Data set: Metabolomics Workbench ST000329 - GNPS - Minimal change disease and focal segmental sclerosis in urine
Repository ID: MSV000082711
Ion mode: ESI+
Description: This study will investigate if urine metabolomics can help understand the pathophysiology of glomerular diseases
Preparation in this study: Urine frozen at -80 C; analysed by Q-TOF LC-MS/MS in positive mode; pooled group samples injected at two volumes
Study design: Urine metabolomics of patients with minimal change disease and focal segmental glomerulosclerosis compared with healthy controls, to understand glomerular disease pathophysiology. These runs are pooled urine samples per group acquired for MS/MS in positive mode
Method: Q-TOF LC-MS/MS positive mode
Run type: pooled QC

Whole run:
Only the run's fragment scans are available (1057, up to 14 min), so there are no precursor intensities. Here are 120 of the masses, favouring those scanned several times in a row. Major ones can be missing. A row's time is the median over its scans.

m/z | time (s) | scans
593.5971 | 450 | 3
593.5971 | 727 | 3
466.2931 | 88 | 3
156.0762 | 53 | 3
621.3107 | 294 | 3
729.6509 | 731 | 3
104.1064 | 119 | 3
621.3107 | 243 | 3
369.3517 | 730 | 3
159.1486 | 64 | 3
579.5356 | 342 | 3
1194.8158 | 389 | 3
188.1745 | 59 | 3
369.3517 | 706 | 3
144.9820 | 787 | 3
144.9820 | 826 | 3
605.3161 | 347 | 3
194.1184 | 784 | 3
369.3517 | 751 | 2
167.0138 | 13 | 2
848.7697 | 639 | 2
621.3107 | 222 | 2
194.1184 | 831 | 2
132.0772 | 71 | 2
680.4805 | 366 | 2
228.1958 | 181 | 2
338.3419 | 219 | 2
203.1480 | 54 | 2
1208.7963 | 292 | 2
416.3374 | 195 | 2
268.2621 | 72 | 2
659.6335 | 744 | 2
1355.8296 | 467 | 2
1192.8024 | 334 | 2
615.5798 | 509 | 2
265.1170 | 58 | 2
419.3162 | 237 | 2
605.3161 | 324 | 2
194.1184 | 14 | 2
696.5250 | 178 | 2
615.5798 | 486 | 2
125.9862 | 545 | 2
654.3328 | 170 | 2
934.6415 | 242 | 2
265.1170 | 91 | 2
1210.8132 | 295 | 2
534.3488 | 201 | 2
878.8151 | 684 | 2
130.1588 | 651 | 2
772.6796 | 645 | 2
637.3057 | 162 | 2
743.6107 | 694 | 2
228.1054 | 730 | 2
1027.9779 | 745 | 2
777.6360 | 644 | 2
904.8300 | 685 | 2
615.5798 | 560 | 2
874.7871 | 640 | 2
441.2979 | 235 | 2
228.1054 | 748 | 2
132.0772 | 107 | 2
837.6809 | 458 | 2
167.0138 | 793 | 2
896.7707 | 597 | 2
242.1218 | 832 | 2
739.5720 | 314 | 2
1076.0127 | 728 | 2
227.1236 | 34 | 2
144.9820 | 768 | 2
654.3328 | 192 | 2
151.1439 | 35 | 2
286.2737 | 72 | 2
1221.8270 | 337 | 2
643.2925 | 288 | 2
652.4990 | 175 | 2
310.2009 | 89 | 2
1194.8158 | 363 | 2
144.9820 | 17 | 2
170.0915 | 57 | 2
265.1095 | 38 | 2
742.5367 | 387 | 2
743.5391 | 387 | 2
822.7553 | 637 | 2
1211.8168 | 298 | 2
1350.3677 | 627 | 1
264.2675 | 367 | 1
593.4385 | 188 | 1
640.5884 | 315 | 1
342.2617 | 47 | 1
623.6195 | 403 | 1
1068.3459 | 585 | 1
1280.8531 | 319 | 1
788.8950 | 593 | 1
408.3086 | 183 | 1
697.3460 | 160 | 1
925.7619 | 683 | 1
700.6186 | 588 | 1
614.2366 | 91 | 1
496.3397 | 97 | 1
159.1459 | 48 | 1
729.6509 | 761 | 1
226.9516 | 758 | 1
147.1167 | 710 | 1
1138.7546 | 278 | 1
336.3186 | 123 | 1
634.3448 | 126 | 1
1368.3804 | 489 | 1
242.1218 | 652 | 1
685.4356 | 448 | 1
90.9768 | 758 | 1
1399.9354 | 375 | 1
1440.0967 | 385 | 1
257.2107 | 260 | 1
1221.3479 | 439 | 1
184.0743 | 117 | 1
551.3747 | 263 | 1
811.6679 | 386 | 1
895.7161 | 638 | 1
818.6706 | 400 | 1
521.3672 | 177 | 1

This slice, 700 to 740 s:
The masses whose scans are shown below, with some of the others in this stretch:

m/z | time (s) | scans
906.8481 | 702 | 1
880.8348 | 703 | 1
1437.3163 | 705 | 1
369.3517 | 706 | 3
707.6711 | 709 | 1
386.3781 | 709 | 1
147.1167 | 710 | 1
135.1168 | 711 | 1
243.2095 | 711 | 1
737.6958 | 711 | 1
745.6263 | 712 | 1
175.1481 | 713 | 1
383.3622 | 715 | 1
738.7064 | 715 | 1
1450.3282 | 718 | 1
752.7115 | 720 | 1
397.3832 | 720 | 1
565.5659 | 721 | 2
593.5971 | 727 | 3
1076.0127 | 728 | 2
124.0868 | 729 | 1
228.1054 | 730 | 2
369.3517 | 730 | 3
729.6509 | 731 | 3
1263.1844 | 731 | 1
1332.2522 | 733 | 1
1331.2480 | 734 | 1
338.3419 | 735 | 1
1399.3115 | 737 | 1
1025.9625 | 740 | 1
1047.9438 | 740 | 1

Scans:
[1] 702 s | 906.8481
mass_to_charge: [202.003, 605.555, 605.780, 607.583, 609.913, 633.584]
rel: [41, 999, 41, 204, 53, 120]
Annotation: Ion formula C57H112NO6+; adduct and structure open.

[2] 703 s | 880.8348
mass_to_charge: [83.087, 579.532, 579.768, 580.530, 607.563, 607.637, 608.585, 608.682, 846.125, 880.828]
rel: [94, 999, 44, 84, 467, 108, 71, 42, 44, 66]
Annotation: triacylglycerol; TG 52:0; C55H106O6; [M+NH4]+.
Fragment ions: 579.532: C37H71O4+; 580.530: C36H70NO4+; 607.563: C39H75O4+; 607.637: C41H83O2+; 880.828: C55H110NO6+ (precursor)

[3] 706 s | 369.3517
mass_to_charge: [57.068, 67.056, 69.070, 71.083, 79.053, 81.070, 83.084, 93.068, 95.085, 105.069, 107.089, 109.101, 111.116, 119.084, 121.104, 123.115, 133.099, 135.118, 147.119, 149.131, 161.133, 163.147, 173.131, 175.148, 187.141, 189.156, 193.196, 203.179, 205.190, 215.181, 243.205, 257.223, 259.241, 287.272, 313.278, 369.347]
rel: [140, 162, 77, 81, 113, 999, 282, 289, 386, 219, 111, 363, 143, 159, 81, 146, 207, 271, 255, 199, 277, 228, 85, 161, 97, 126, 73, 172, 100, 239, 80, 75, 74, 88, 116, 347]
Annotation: Ion formula C27H45+; adduct and structure open. Confidence 1.00. Class: Steroids and steroid derivatives.
Fragment ions: 57.068: C4H9+; 69.070: C5H9+; 79.053: C6H7+; 81.070: C6H9+; 83.084: C6H11+; 95.085: C7H11+; 105.069: C8H9+; 109.101: C8H13+; 111.116: C8H15+; 119.084: C9H11+; 123.115: C9H15+; 149.131: C11H17+; 161.133: C12H17+; 163.147: C12H19+; 173.131: C13H17+; 175.148: C13H19+; 203.179: C15H23+; 259.241: C19H31+; 287.272: C21H35+ loss of C6H10; 369.347: C27H45+ (precursor)

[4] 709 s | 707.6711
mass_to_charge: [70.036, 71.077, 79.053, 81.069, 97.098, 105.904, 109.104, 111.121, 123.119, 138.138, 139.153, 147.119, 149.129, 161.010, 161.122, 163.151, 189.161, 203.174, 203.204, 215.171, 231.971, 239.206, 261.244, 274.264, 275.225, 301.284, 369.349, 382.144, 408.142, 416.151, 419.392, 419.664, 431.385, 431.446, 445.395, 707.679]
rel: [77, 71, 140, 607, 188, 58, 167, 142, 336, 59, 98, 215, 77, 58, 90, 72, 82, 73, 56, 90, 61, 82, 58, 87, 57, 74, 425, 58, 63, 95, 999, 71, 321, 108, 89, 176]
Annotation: Tentative composition C49H87O2+.

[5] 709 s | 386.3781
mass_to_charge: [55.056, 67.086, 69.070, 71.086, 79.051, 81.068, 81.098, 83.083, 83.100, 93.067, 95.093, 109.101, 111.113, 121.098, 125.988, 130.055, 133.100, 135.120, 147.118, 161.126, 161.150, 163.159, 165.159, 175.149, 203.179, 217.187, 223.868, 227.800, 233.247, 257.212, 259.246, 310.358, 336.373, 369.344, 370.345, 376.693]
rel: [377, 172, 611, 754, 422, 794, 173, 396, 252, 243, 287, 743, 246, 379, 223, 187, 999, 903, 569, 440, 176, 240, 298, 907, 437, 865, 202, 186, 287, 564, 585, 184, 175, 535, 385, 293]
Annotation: Ion formula C27H48N+; adduct and structure open. Some main peaks are unassigned, so the spectrum may be mixed.

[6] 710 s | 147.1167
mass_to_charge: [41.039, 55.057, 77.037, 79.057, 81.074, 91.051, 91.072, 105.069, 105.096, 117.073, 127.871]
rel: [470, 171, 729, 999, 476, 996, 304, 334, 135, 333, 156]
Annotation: Tentative composition C11H15+. Some main peaks are unassigned, so the spectrum may be mixed.

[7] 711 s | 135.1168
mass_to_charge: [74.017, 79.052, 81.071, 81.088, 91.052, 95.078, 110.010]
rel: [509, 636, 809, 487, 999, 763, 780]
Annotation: Tentative composition C10H15+. Possibly formed in the source. Some main peaks are unassigned, so the spectrum may be mixed.

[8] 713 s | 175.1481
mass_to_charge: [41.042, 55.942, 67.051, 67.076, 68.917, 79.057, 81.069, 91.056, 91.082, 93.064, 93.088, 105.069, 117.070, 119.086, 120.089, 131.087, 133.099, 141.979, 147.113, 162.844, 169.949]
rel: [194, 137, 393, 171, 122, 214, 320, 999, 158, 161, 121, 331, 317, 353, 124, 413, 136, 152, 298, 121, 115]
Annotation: Tentative composition C13H19+.

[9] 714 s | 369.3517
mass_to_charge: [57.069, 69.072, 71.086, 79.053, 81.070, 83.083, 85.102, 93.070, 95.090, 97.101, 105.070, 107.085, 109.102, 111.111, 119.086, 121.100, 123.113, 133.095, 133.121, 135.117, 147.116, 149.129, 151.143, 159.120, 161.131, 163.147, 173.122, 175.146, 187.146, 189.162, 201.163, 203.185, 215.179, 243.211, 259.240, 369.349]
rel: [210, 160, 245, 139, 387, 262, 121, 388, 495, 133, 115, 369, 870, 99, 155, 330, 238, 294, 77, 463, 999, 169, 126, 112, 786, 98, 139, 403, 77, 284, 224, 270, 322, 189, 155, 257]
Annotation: Ion formula C27H45+; adduct and structure open. Confidence 1.00. Class: Steroids and steroid derivatives.
Fragment ions: 57.069: C4H9+; 71.086: C5H11+; 79.053: C6H7+; 81.070: C6H9+; 85.102: C6H13+; 93.070: C7H9+; 97.101: C7H13+; 105.070: C8H9+; 107.085: C8H11+; 109.102: C8H13+; 119.086: C9H11+; 121.100: C9H13+; 135.117: C10H15+; 147.116: C11H15+; 161.131: C12H17+; 163.147: C12H19+; 175.146: C13H19+; 187.146: C14H19+; 189.162: C14H21+; 201.163: C15H21+; 215.179: C16H23+; 243.211: C18H27+; 259.240: C19H31+; 369.349: C27H45+ (precursor)

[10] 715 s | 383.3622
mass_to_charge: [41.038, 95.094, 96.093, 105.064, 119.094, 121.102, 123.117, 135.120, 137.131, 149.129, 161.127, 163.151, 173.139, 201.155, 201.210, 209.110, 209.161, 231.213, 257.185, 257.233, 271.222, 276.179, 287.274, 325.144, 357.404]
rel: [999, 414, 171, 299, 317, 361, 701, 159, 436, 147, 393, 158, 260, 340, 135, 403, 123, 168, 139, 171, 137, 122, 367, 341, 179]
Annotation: Small ions: 123.117 C9H15+, 121.102 C9H13+, 105.064 C3H9N2O2+, 41.038 C3H5+. Ranked ion formulas (unconfirmed): C23H47N2O2+ 0.39. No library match.

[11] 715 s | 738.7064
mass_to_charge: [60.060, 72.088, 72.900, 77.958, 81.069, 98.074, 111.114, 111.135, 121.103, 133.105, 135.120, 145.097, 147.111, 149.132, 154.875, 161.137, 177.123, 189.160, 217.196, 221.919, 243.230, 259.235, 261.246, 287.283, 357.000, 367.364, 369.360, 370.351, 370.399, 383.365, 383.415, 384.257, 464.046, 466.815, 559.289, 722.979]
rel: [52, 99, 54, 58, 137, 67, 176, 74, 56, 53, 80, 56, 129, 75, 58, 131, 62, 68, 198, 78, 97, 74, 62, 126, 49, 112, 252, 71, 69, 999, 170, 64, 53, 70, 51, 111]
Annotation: Tentative composition C50H92NO2+. Confidence 0.84. Class: Steroids and steroid derivatives.
Fragment ions: 81.069: C6H9+; 149.132: C11H17+; 217.196: C16H25+; 243.230: C15H31O2+; 383.365: C28H47+

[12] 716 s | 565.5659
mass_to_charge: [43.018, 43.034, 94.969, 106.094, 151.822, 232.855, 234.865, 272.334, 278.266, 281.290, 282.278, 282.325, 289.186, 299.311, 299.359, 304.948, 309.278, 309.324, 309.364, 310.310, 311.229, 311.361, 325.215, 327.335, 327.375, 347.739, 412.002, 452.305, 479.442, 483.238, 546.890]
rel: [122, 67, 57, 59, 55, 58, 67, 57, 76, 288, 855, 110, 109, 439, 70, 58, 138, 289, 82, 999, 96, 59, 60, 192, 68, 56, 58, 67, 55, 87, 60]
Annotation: Tentative composition C36H73N2O2+. A better scan would help confirm this. Confidence 0.82.
Structure candidates for C36H72N2O2 [M+H]+, most likely first: N-[2-(hexadecanoylamino)ethyl]octadecanamide, CCCCCCCCCCCCCCCCCC(=O)NCCNC(=O)CCCCCCCCCCCCCCC, p=27%; N-[4-(hexadecanoylamino)butyl]hexadecanamide, CCCCCCCCCCCCCCCC(=O)NCCCCNC(=O)CCCCCCCCCCCCCCC, p=8%; something else, p=65%
Fragment ions: 43.018: C2H3O+; 282.278: C18H36NO+; 309.278: C20H37O2+; 309.324: C20H41N2+; 310.310: C20H40NO+; 327.335: C20H43N2O+

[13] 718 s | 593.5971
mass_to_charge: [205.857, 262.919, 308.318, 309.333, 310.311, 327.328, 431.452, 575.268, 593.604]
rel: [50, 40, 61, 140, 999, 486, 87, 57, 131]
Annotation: Likely formula C38H76N2O2 ([M+H]+, ion C38H77N2O2+). A better scan would help confirm this. Confidence 0.78.
Structure candidates for C38H76N2O2 [M+H]+, most likely first: CCCCCCCCCCCCCCCCCC(=O)NCCNC(=O)CCCCCCCCCCCCCCCCC, p=31%; CC(C)CCCCCCCCCCCCCCC(=O)NCCNC(=O)CCCCCCCCCCCCCCC(C)C, p=3%; something else, p=66%
Fragment ions: 310.311: C20H40NO+

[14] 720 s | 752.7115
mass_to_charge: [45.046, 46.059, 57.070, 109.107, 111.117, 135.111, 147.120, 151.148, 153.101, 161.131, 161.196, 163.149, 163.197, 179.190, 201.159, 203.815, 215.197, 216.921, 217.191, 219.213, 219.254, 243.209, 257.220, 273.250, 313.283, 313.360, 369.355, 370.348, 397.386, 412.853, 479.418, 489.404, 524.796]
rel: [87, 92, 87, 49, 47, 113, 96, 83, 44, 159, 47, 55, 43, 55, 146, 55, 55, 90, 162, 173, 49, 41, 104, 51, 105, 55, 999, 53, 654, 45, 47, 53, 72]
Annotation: Small ions: 151.148 C11H19+, 57.070 C4H9+. No confident formula. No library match.

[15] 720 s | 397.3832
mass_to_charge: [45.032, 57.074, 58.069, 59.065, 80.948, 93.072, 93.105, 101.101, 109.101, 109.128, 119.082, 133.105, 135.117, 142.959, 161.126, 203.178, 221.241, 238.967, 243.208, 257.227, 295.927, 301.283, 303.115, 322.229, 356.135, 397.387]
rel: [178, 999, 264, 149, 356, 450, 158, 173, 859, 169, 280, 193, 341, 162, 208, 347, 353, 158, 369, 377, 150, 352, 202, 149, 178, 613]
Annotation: Small ions: 135.117 C10H15+, 109.101 C8H13+. No confident formula. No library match.

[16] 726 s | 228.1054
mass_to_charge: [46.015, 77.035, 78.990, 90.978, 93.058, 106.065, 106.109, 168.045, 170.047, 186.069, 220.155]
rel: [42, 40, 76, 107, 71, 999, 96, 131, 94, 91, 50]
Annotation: Likely formula C11H17NO2S ([M+H]+, ion C11H18NO2S+). A better scan would help confirm this. Confidence 0.70.
Structure candidates for C11H17NO2S [M+H]+, most likely first: N-(2-propan-2-ylsulfonylethyl)aniline, CC(C)S(=O)(=O)CCNc1ccccc1, p=11%; something else, p=89%
Fragment ions: 106.065: C7H8N+

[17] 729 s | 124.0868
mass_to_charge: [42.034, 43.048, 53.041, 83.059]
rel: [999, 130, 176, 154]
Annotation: Likely 3,3'-Iminobispropanenitrile, N#CCCNCCC#N (C6H9N3, [M+H]+). Confidence 0.90. Class: Organonitrogen compounds.
Structure candidates for C6H9N3 [M+H]+, most likely first: 3,3'-Iminobispropanenitrile, N#CCCNCCC#N, p=90%; 2,5-dimethylpyrimidin-4-amine, Cc1ncc(C)c(N)n1, p=3%; something else, p=7%
Fragment ions: 42.034: C2H4N+ loss of C4H6N2; 83.059: C4H7N2+ loss of C2H3N

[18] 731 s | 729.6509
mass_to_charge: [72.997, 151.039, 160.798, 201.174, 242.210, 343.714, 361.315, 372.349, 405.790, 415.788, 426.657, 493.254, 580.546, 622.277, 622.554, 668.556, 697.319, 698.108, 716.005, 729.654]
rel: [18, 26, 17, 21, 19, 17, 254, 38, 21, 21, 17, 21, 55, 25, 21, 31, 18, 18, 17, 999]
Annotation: Ion formula C49H86NaO2+; adduct and structure open. This ion alone may not settle the call.

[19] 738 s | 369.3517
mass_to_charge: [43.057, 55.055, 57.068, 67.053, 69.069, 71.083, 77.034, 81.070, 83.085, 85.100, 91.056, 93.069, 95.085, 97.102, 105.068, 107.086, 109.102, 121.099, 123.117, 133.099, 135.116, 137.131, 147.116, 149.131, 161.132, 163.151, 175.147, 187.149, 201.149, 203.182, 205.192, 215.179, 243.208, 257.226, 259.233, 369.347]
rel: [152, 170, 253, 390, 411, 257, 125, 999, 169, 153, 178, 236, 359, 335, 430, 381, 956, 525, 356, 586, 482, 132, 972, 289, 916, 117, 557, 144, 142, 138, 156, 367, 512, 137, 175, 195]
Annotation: Ion formula C27H45+; adduct and structure open. Confidence 1.00. Class: Steroids and steroid derivatives.
Fragment ions: 55.055: C4H7+; 57.068: C4H9+; 67.053: C5H7+; 69.069: C5H9+; 81.070: C6H9+; 83.085: C6H11+; 85.100: C6H13+; 93.069: C7H9+; 95.085: C7H11+; 107.086: C8H11+; 109.102: C8H13+; 123.117: C9H15+; 133.099: C10H13+; 135.116: C10H15+; 137.131: C10H17+; 147.116: C11H15+; 149.131: C11H17+; 161.132: C12H17+; 175.147: C13H19+; 215.179: C16H23+; 243.208: C18H27+; 257.226: C19H29+; 369.347: C27H45+ (precursor)

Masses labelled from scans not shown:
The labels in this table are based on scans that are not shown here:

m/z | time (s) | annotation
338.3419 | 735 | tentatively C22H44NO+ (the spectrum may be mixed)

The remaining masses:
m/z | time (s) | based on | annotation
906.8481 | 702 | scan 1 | probably C57H112NO6+
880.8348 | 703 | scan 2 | TG 52:0, C55H106O6 [M+NH4]+
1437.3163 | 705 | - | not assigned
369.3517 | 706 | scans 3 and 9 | C27H45+
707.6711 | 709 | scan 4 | tentatively C49H87O2+
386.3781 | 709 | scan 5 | probably C27H48N+ (the spectrum may be mixed)
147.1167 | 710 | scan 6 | tentatively C11H15+ (the spectrum may be mixed)
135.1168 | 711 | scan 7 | tentatively C10H15+ (the spectrum may be mixed)
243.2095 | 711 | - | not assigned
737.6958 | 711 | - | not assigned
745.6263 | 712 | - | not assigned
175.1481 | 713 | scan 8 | tentatively C13H19+
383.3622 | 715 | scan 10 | not assigned
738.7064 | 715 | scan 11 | tentatively C50H92NO2+
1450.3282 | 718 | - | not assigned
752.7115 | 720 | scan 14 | not assigned
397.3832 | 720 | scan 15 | not assigned
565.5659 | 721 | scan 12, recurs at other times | tentatively C36H73N2O2+ (perhaps background, or a peak's tail)
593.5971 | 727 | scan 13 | probably C38H76N2O2 [M+H]+
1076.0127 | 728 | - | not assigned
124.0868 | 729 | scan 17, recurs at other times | likely 3,3'-Iminobispropanenitrile, C6H9N3 [M+H]+ (perhaps background, or a peak's tail)
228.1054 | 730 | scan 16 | probably C11H17NO2S [M+H]+
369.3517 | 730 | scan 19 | C27H45+
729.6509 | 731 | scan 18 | probably C49H86NaO2+
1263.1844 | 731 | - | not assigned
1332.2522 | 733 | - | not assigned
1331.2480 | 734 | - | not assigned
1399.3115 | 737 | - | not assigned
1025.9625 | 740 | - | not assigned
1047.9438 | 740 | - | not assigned